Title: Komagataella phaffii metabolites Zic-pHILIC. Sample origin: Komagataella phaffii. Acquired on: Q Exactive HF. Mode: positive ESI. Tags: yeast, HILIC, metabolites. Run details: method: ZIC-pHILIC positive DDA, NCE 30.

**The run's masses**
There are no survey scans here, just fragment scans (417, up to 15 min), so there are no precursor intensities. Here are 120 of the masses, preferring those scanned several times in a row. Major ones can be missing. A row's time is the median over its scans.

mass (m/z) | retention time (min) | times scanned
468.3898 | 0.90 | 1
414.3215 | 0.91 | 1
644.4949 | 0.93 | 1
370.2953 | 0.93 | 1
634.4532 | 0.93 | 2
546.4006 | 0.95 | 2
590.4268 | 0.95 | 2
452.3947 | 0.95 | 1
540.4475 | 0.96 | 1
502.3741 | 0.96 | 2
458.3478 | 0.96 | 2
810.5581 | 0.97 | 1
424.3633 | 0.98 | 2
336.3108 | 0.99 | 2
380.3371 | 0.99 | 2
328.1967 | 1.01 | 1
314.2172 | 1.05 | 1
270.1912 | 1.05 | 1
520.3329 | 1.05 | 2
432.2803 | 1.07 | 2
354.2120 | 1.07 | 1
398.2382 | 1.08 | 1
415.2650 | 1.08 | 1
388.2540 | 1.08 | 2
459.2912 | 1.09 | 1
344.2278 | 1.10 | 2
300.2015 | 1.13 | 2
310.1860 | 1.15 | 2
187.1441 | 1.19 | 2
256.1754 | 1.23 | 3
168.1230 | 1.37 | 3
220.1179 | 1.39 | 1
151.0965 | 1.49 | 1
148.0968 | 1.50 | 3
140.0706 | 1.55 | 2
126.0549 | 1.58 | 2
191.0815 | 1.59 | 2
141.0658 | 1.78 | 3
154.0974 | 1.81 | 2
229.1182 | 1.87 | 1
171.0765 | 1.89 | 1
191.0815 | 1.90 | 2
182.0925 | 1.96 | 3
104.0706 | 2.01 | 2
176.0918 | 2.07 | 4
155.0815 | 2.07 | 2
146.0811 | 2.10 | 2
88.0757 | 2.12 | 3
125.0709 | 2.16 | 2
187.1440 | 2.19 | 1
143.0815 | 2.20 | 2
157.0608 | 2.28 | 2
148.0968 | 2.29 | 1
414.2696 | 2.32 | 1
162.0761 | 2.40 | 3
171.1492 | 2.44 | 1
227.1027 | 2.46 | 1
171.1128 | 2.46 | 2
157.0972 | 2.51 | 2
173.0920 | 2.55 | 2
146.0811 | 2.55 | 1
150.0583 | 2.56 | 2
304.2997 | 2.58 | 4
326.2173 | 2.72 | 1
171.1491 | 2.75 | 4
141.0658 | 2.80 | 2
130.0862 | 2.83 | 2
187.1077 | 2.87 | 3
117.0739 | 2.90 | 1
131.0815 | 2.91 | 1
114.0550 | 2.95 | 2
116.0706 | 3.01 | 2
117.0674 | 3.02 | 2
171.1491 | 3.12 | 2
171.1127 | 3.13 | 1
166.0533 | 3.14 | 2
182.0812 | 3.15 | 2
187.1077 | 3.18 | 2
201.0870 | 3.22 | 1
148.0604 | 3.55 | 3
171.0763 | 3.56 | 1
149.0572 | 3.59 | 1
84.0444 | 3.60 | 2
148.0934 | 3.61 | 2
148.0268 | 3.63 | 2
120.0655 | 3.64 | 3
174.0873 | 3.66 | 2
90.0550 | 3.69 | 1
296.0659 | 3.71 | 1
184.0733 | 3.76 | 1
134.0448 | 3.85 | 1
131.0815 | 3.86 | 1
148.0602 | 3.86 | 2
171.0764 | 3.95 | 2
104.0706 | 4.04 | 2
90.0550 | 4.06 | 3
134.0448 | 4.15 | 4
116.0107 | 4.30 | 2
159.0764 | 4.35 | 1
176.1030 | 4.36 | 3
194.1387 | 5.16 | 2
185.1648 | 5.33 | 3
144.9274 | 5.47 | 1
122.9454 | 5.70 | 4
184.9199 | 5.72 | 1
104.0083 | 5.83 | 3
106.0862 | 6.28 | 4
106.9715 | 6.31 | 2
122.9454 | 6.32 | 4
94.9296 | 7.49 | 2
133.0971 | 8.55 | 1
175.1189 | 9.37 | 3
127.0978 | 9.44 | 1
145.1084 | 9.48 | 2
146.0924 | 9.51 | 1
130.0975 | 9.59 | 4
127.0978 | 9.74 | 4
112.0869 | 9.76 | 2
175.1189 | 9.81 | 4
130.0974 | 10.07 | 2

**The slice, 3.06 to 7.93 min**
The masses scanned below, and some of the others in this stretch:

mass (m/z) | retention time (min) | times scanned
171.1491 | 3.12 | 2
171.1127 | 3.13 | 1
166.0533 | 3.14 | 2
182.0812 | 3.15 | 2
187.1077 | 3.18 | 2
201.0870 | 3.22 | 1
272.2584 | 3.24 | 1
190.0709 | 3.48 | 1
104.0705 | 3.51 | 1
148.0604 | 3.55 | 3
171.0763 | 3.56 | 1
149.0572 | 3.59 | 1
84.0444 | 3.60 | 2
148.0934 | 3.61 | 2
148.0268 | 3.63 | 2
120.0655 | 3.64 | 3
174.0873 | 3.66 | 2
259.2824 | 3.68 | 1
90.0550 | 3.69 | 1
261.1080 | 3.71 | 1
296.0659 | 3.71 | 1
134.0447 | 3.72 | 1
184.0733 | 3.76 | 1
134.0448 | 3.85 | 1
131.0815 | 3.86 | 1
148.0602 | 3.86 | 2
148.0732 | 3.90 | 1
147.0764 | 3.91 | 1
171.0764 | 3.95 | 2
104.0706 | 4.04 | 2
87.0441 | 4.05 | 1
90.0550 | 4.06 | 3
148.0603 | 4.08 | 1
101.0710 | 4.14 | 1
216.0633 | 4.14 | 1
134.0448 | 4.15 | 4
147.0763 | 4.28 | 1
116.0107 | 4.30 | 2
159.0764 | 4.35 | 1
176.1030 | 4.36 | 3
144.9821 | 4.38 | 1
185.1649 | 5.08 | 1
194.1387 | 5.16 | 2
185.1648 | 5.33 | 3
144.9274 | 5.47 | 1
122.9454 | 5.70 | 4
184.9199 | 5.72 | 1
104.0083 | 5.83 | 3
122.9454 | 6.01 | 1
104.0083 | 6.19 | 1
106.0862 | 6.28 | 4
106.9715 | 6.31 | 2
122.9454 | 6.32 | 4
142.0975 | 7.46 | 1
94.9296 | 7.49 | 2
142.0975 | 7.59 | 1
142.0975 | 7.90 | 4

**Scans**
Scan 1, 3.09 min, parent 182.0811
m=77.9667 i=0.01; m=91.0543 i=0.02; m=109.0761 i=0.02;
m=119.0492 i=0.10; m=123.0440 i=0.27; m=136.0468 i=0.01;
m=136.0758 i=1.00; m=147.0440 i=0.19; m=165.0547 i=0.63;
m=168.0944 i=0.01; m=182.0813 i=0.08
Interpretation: [M+H]+, C9H11NO3, c1cc(O)ccc1CC(N)C(=O)O, Tyrosine [level 2]. (Organic acids and derivatives > Carboxylic acids and derivatives).
Peaks: 182.0813 = C9H12NO3+ precursor; 165.0547 = C9H9O3+ (NH3 lost); 147.0440 = C9H7O2+ (H2O + NH3 lost); 136.0758 = C8H10NO+ (CH2O2 lost); 123.0440 = C7H7O2+ (C2H5NO lost); 119.0492 = C8H7O+ (CH5NO2 lost); 91.0543 = C7H7+ (C2H5NO3 lost)

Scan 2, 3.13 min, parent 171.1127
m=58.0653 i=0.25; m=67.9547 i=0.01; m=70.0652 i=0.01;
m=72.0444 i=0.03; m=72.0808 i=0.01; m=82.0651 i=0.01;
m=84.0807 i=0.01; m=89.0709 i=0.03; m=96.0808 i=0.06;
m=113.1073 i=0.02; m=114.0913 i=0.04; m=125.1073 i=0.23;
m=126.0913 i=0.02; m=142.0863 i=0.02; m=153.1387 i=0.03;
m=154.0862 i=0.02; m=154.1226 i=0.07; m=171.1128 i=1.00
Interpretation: The ion is C8H15N2O2+.
Peaks: 171.1128 = C8H15N2O2+ precursor; 154.0862 = C8H12NO2+ (NH3 lost); 142.0863 = C7H12NO2+ (CH3N lost); 126.0913 = C7H12NO+ (CH3NO lost); 125.1073 = C7H13N2+ (CH2O2 lost); 114.0913 = C6H12NO+ (C2H3NO lost); 113.1073 = C6H13N2+ (C2H2O2 lost); 96.0808 = C6H10N+ (C2H5NO2 lost); 89.0709 = C3H9N2O+ (C5H6O lost); 84.0807 = C5H10N+ (C3H5NO2 lost); 82.0651 = C5H8N+ (C3H7NO2 lost); 72.0444 = C3H6NO+ (C5H9NO lost); 58.0653 = C3H8N+

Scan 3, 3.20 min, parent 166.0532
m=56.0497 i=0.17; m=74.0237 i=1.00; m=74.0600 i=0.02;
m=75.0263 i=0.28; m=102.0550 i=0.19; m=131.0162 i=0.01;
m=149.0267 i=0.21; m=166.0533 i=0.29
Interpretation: Level 2: Methionine sulfoxide | C5H11NO3S | [M+H]+ | CS(=O)CCC(N)C(=O)O Stereochemistry is not determined.
Peaks: 166.0533 = C5H12NO3S+ precursor; 149.0267 = C5H9O3S+ (NH3 lost); 102.0550 = C4H8NO2+ (piece *CCC(N)C(=O)O); 74.0600 = C3H8NO+ (C2H4O2S lost); 74.0237 = C2H4NO2+ (C3H8OS lost); 56.0497 = C3H6N+

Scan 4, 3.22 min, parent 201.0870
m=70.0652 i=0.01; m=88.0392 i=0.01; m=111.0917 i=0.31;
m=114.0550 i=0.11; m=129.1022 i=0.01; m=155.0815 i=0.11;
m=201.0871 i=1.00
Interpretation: C8H13N2O4+; most likely C8H12N2O4 as [M+H]+. No structure assigned. Class: Carboxylic acids and derivatives.
Peaks: 201.0871 = C8H13N2O4+ precursor; 155.0815 = C7H11N2O2+ (CH2O2 lost); 114.0550 = C5H8NO2+ (C3H5NO2 lost); 111.0917 = C6H11N2+ (C2H2O4 lost)
Structure candidates for C8H12N2O4 [M+H]+, most likely first: 23% 1,4,5,6,7,8-hexahydro-1,3-diazocine-2,8-dicarboxylic acid, O=C(O)C1=NCCCCC(C(=O)O)N1; 77% other

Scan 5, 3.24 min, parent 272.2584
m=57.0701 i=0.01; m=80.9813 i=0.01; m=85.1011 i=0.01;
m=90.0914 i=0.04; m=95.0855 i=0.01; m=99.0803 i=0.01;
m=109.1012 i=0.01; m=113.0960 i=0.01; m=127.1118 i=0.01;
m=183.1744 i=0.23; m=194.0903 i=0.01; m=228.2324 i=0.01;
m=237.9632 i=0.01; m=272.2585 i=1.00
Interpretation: The ion is C16H34NO2+.
Peaks: 272.2585 = C16H34NO2+ precursor; 183.1744 = C12H23O+ (C4H11NO lost); 127.1118 = C8H15O+; 113.0960 = C7H13O+; 90.0914 = C4H12NO+

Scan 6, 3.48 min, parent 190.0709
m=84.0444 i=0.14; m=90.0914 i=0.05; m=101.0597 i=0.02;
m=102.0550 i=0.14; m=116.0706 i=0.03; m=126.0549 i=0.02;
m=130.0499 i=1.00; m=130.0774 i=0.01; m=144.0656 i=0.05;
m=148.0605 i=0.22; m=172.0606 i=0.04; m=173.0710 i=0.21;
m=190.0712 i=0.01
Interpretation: N-acetyl-dl-glutamic acid, C7H11NO5, [M+H]+, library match (level 2). SMILES CC(O)=NC(CCC(=O)O)C(=O)O A positional isomer or stereoisomer could give the same spectrum. Compound class: Carboxylic acids and derivatives.
Peaks: 190.0712 = C7H12NO5+ precursor; 172.0606 = C7H10NO4+ (H2O lost); 148.0605 = C5H10NO4+ (C2H2O lost); 144.0656 = C6H10NO3+ (CH2O2 lost); 130.0499 = C5H8NO3+ (piece *CC(N=C(C)O)C(=O)O); 102.0550 = C4H8NO2+ (C3H4O3 lost); 84.0444 = C4H6NO+

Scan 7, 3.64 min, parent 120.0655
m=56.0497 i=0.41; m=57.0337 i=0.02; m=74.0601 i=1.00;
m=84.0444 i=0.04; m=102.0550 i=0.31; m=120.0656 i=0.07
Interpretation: C4H10NO3+; most likely C4H9NO3 as [M+H]+. No structure assigned. Class: Carboxylic acids and derivatives.
Peaks: 120.0656 = C4H10NO3+ precursor; 102.0550 = C4H8NO2+ (H2O lost); 74.0601 = C3H8NO+ (CH2O2 lost); 56.0497 = C3H6N+ (CH2O2 + H2O lost)
Structure candidates for C4H9NO3 [M+H]+, most likely first: 16% threonine, CC(O)C(N)C(=O)O; 84% other

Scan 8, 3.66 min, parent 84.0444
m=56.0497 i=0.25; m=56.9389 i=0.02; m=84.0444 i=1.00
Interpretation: Appears at about the same time as scan 7, and the two masses fit one molecule, C4H9NO3, as [M+H]+ there and [M+H-2H2O]+ here. So this ion is probably C4H6NO+.
Peaks: 84.0444 = C4H6NO+ precursor; 56.0497 = C3H6N+ (CO lost)

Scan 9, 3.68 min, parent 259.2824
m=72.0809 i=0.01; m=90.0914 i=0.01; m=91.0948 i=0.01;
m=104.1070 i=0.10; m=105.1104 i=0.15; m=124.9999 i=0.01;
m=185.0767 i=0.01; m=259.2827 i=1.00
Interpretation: Formula: undetermined. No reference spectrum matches.

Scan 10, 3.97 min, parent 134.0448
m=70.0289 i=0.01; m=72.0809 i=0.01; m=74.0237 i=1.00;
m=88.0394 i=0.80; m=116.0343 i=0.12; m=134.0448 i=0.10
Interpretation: C4H7NO4, seen as [M+H]+. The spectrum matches Aspartic acid, NC(CC(=O)O)C(=O)O (MSI level 2).
Peaks: 134.0448 = C4H8NO4+ precursor; 116.0343 = C4H6NO3+ (H2O lost); 88.0394 = C3H6NO2+ (CH2O2 lost); 74.0237 = C2H4NO2+ (C2H4O2 lost); 70.0289 = C3H4NO+ (CH2O2 + H2O lost)

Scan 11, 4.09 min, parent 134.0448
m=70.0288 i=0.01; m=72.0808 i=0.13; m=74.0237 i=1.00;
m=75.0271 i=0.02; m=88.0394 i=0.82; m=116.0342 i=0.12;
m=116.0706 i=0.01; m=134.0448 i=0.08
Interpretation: Putatively Aspartic acid (C4H7NO4, [M+H]+): NC(CC(=O)O)C(=O)O.
Peaks: 134.0448 = C4H8NO4+ precursor; 116.0342 = C4H6NO3+ (H2O lost); 88.0394 = C3H6NO2+ (CH2O2 lost); 74.0237 = C2H4NO2+ (C2H4O2 lost); 70.0288 = C3H4NO+ (CH2O2 + H2O lost)

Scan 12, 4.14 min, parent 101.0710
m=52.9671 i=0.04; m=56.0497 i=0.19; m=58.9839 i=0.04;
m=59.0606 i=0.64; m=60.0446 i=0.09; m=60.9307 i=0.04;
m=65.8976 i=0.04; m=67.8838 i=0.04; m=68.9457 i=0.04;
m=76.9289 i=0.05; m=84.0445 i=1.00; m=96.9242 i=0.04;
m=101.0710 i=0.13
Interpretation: C4H9N2O+; most likely C4H8N2O as [M+H]+. No structure assigned. Class: Carboxylic acids and derivatives.
Peaks: 101.0710 = C4H9N2O+ precursor; 84.0445 = C4H6NO+ (NH3 lost); 60.0446 = C2H6NO+ (C2H3N lost); 59.0606 = C2H7N2+ (C2H2O lost); 56.0497 = C3H6N+ (CH3NO lost)

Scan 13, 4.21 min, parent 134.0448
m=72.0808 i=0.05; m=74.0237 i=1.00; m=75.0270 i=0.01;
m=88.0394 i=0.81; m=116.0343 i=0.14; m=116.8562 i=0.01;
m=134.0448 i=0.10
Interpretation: C4H7NO4, seen as [M+H]+; assigned to Aspartic acid, NC(CC(=O)O)C(=O)O.
Peaks: 134.0448 = C4H8NO4+ precursor; 116.0343 = C4H6NO3+ (H2O lost); 88.0394 = C3H6NO2+ (CH2O2 lost); 74.0237 = C2H4NO2+ (C2H4O2 lost)
Structure candidates for C4H7NO4 [M+H]+, most likely first: 97% Aspartic acid, NC(CC(=O)O)C(=O)O; 3% other

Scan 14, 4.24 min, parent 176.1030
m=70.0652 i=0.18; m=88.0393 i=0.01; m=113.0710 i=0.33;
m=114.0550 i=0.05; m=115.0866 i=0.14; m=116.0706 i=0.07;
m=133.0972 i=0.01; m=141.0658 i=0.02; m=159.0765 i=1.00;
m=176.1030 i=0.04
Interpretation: [M+H]+, C6H13N3O3, NC(CCCNC(=N)O)C(=O)O, Citrulline [level 2].
Peaks: 176.1030 = C6H14N3O3+ precursor; 159.0765 = C6H11N2O3+ (NH3 lost); 133.0972 = C5H13N2O2+ (HNCO lost); 116.0706 = C5H10NO2+ (piece *CCCC(N)C(=O)O); 115.0866 = C5H11N2O+ (CH3NO2 lost); 114.0550 = C5H8NO2+ (CH6N2O lost); 113.0710 = C5H9N2O+ (CH5NO2 lost); 70.0652 = C4H8N+

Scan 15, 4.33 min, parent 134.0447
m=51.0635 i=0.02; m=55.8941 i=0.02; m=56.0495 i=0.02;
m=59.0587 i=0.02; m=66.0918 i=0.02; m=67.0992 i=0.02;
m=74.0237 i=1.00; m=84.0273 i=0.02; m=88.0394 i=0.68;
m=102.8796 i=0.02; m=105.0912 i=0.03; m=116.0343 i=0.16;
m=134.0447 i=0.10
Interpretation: C4H7NO4, seen as [M+H]+; assigned to Aspartic acid, NC(CC(=O)O)C(=O)O. Class: Carboxylic acids and derivatives.
Peaks: 134.0447 = C4H8NO4+ precursor; 116.0343 = C4H6NO3+ (H2O lost); 88.0394 = C3H6NO2+ (CH2O2 lost); 74.0237 = C2H4NO2+ (C2H4O2 lost)
Structure candidates for C4H7NO4 [M+H]+, most likely first: 96% Aspartic acid, NC(CC(=O)O)C(=O)O; 4% other

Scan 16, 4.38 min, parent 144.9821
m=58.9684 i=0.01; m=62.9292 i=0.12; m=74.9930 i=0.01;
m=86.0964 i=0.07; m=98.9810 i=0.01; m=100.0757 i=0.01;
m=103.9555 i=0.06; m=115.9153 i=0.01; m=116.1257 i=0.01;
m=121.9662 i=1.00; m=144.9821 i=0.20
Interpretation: Likely inorganic or metal-containing ion.

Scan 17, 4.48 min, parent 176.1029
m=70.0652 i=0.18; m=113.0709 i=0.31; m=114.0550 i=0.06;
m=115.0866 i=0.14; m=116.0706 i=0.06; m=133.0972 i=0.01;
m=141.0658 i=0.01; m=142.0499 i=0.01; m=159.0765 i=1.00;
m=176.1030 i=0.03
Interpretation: Putatively Citrulline (C6H13N3O3, [M+H]+): C(CNC(=N)O)CC(N)C(=O)O.
Peaks: 176.1030 = C6H14N3O3+ precursor; 159.0765 = C6H11N2O3+ (NH3 lost); 133.0972 = C5H13N2O2+ (HNCO lost); 116.0706 = C5H10NO2+ (piece *CCCC(N)C(=O)O); 115.0866 = C5H11N2O+ (CH3NO2 lost); 114.0550 = C5H8NO2+ (CH6N2O lost); 113.0709 = C5H9N2O+ (CH5NO2 lost); 70.0652 = C4H8N+

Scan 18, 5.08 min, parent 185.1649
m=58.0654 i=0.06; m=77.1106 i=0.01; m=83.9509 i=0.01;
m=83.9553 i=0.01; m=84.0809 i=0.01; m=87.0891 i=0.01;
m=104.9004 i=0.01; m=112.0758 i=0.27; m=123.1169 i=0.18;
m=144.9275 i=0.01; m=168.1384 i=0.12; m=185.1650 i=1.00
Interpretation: The ion is C10H21N2O+.
Peaks: 185.1650 = C10H21N2O+ precursor; 168.1384 = C10H18NO+ (NH3 lost); 123.1169 = C9H15+ (CH6N2O lost); 112.0758 = C6H10NO+ (C4H11N lost); 58.0654 = C3H8N+

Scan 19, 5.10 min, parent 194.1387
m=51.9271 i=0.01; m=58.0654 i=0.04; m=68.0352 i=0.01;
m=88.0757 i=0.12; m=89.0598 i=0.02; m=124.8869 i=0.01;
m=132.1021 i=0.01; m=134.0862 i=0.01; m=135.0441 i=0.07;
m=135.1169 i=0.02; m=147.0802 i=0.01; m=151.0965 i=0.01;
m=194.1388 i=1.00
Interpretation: The ion is C8H20NO4+.
Peaks: 194.1388 = C8H20NO4+ precursor; 151.0965 = C6H15O4+ (C2H5N lost); 132.1021 = C6H14NO2+ (C2H6O2 lost); 89.0598 = C4H9O2+; 88.0757 = C4H10NO+; 58.0654 = C3H8N+
Structure candidates for C8H19NO4 [M+H]+, most likely first: 21% 2-[2-[2-(2-aminoethoxy)ethoxy]ethoxy]ethanol, NCCOCCOCCOCCO; 9% 2-[2-[2-(2-hydroxyethoxy)ethoxy]ethylamino]ethanol, OCCNCCOCCOCCO; 70% other

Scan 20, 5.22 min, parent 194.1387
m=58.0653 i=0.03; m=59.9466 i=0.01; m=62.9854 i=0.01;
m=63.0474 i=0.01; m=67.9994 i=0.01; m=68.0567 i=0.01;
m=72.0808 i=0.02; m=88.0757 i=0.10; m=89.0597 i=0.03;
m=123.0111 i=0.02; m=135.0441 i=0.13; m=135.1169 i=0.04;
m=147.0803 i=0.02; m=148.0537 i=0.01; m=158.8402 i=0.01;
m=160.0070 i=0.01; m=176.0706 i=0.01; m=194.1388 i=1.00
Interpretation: The ion is C8H20NO4+. A better scan would help confirm this.

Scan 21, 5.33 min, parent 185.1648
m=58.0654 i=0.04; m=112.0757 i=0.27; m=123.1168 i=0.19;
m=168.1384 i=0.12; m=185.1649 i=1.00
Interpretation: The ion is C10H21N2O+.
Peaks: 185.1649 = C10H21N2O+ precursor; 168.1384 = C10H18NO+ (NH3 lost); 123.1168 = C9H15+ (CH6N2O lost); 112.0757 = C6H10NO+ (C4H11N lost); 58.0654 = C3H8N+

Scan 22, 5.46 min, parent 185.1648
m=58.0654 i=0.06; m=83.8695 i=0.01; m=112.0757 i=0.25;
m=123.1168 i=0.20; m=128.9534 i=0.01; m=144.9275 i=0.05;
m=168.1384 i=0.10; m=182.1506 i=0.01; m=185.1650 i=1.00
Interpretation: The ion is C10H21N2O+.
Peaks: 185.1650 = C10H21N2O+ precursor; 168.1384 = C10H18NO+ (NH3 lost); 123.1168 = C9H15+ (CH6N2O lost); 112.0757 = C6H10NO+ (C4H11N lost); 58.0654 = C3H8N+

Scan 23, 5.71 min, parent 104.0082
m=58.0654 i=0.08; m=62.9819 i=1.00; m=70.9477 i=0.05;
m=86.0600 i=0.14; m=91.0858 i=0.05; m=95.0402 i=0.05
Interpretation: Formula: undetermined. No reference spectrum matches.

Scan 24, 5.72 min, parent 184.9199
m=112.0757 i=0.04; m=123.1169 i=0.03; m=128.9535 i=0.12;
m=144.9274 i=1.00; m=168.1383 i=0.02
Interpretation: Likely inorganic or metal-containing ion.

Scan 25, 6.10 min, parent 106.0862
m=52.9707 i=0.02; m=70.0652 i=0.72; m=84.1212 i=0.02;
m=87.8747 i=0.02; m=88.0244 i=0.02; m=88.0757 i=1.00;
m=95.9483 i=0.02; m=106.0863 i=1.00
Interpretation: C4H11NO2, seen as [M+H]+; assigned to Diethanolamine, OCCNCCO. Class: Organonitrogen compounds.
Peaks: 106.0863 = C4H12NO2+ precursor; 88.0757 = C4H10NO+ (H2O lost); 70.0652 = C4H8N+ (2 H2O lost)
Structure candidates for C4H11NO2 [M+H]+, most likely first: 92% Diethanolamine, OCCNCCO; 8% other

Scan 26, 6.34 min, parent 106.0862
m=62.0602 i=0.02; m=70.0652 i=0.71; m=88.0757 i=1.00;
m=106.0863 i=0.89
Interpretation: C4H11NO2, seen as [M+H]+; assigned to Diethanolamine, OCCNCCO. Class: Organonitrogen compounds.
Peaks: 106.0863 = C4H12NO2+ precursor; 88.0757 = C4H10NO+ (H2O lost); 70.0652 = C4H8N+ (2 H2O lost)
Structure candidates for C4H11NO2 [M+H]+, most likely first: 95% Diethanolamine, OCCNCCO; 5% other

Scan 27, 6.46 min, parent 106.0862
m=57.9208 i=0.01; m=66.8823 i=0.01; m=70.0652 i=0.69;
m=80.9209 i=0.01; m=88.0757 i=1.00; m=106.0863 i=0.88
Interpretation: C4H11NO2, seen as [M+H]+; assigned to Diethanolamine, OCCNCCO. Class: Organonitrogen compounds.
Peaks: 106.0863 = C4H12NO2+ precursor; 88.0757 = C4H10NO+ (H2O lost); 70.0652 = C4H8N+ (2 H2O lost)
Structure candidates for C4H11NO2 [M+H]+, most likely first: 95% Diethanolamine, OCCNCCO; 5% other

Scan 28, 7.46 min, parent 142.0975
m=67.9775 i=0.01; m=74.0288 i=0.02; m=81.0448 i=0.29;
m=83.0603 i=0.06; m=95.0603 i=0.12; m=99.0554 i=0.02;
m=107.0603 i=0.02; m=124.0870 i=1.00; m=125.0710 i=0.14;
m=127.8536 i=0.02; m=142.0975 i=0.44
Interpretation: Level 2: Histidinol | C6H11N3O | [M+H]+ | NC(CO)Cc1cnc[nH]1. (Organic nitrogen compounds > Organonitrogen compounds).
Peaks: 142.0975 = C6H12N3O+ precursor; 125.0710 = C6H9N2O+ (NH3 lost); 124.0870 = C6H10N3+ (H2O lost); 107.0603 = C6H7N2+ (H2O + NH3 lost); 95.0603 = C5H7N2+ (CH5NO lost); 83.0603 = C4H7N2+ (piece *Cc1cnc[nH]1); 81.0448 = C4H5N2+ (piece *Cc1cnc[nH]1)

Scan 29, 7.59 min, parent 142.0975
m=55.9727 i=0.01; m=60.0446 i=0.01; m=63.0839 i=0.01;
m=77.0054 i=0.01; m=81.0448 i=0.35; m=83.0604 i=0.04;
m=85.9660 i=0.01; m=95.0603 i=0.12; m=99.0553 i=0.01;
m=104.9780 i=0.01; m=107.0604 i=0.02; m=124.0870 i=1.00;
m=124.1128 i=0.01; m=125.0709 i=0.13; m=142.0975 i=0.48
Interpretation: C6H11N3O, seen as [M+H]+. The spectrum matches Histidinol, NC(CO)Cc1cnc[nH]1 (MSI level 2).
Peaks: 142.0975 = C6H12N3O+ precursor; 125.0709 = C6H9N2O+ (NH3 lost); 124.0870 = C6H10N3+ (H2O lost); 107.0604 = C6H7N2+ (H2O + NH3 lost); 95.0603 = C5H7N2+ (CH5NO lost); 83.0604 = C4H7N2+ (piece *Cc1cnc[nH]1); 81.0448 = C4H5N2+ (piece *Cc1cnc[nH]1); 60.0446 = C2H6NO+ (C4H6N2 lost)

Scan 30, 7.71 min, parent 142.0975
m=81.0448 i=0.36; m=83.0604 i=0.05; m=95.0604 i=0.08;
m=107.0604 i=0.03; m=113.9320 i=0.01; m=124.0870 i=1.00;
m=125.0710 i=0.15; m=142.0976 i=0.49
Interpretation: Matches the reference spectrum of Histidinol. Formula C6H11N3O, ion [M+H]+, structure NC(CO)Cc1cnc[nH]1.
Peaks: 142.0976 = C6H12N3O+ precursor; 125.0710 = C6H9N2O+ (NH3 lost); 124.0870 = C6H10N3+ (H2O lost); 107.0604 = C6H7N2+ (H2O + NH3 lost); 95.0604 = C5H7N2+ (CH5NO lost); 83.0604 = C4H7N2+ (piece *Cc1cnc[nH]1); 81.0448 = C4H5N2+ (piece *Cc1cnc[nH]1)

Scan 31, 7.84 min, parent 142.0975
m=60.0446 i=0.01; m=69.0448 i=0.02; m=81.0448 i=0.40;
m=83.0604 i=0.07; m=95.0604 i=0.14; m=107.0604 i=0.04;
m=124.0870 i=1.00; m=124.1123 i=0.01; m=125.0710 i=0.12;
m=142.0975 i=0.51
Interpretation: Level 2: Histidinol | C6H11N3O | [M+H]+ | NC(CO)Cc1cnc[nH]1. Belongs to Organonitrogen compounds.
Peaks: 142.0975 = C6H12N3O+ precursor; 125.0710 = C6H9N2O+ (NH3 lost); 124.0870 = C6H10N3+ (H2O lost); 107.0604 = C6H7N2+ (H2O + NH3 lost); 95.0604 = C5H7N2+ (CH5NO lost); 83.0604 = C4H7N2+ (piece *Cc1cnc[nH]1); 81.0448 = C4H5N2+ (piece *Cc1cnc[nH]1); 69.0448 = C3H5N2+ (C3H7NO lost); 60.0446 = C2H6NO+ (C4H6N2 lost)

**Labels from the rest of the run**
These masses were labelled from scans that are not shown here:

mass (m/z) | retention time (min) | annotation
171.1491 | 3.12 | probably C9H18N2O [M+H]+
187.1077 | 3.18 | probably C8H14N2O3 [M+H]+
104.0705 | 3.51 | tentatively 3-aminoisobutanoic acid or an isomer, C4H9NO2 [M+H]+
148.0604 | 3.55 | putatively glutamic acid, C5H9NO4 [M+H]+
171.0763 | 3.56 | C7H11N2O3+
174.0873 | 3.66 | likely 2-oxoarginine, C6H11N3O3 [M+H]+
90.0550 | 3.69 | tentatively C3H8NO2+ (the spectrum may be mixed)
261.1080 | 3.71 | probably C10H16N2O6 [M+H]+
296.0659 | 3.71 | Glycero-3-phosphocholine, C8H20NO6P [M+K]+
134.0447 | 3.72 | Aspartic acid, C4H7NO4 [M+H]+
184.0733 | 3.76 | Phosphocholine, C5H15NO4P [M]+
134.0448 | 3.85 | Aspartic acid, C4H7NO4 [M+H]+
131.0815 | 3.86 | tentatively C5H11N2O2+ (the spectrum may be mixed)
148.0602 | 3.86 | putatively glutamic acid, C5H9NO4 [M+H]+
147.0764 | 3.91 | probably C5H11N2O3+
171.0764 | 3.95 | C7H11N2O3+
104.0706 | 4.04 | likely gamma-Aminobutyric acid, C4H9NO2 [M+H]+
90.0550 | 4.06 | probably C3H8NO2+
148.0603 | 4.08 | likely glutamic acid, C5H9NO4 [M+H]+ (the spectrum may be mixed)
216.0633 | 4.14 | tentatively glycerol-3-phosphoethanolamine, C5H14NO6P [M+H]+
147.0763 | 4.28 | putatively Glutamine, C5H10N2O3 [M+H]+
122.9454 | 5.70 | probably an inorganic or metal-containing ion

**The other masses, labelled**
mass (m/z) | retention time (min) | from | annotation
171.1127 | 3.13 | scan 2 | C8H15N2O2+
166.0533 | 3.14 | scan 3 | putatively Methionine sulfoxide, C5H11NO3S [M+H]+
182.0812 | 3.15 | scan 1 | putatively Tyrosine, C9H11NO3 [M+H]+
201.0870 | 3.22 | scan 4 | probably C8H12N2O4 [M+H]+
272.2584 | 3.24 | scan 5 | C16H34NO2+
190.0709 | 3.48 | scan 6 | putatively N-acetyl-dl-glutamic acid, C7H11NO5 [M+H]+
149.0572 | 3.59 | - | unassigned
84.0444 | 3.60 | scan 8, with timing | probably [M+H-2H2O]+ of the molecule that gives 120.0655 (C4H9NO3)
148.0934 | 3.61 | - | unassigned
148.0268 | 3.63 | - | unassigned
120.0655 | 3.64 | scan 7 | probably C4H9NO3 [M+H]+
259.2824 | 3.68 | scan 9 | unassigned
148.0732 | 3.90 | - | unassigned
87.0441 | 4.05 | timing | probably [M+H-NH3]+ of the molecule that gives 104.0706 (likely gamma-Aminobutyric acid)
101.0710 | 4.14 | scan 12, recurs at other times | probably C4H8N2O [M+H]+ (perhaps background, or a peak's tail)
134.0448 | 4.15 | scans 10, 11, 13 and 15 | putatively Aspartic acid, C4H7NO4 [M+H]+
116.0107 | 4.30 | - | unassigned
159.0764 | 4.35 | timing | probably [M+H-NH3]+ of the molecule that gives 176.1030 (putatively Citrulline)
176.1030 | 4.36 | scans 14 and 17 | putatively Citrulline, C6H13N3O3 [M+H]+
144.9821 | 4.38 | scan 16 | probably an inorganic or metal-containing ion
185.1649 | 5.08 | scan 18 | C10H21N2O+
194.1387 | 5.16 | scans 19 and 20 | C8H20NO4+
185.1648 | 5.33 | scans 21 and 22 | C10H21N2O+
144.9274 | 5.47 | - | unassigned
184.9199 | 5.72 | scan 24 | probably an inorganic or metal-containing ion
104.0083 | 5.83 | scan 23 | unassigned
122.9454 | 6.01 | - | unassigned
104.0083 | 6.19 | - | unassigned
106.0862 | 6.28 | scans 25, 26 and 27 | Diethanolamine, C4H11NO2 [M+H]+, usually a lab contaminant
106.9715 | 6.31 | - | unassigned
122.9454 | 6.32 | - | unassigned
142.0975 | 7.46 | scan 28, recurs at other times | putatively Histidinol, C6H11N3O [M+H]+ (perhaps background, or a peak's tail)
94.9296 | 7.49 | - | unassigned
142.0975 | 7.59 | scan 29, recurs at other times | putatively Histidinol, C6H11N3O [M+H]+ (perhaps background, or a peak's tail)
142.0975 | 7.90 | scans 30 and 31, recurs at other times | putatively Histidinol, C6H11N3O [M+H]+ (perhaps background, or a peak's tail)

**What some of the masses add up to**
- At 3.64 min, 2 masses probably come from one molecule, C4H9NO3: 120.0655 [M+H]+ and 84.0444 [M+H-2H2O]+.
- At 4.04 min, 2 masses probably come from one molecule, likely gamma-Aminobutyric acid (C4H9NO2): 104.0706 [M+H]+ and 87.0441 [M+H-NH3]+.
- At 4.36 min, 2 masses probably come from one molecule, putatively Citrulline (C6H13N3O3): 176.1030 [M+H]+ and 159.0764 [M+H-NH3]+.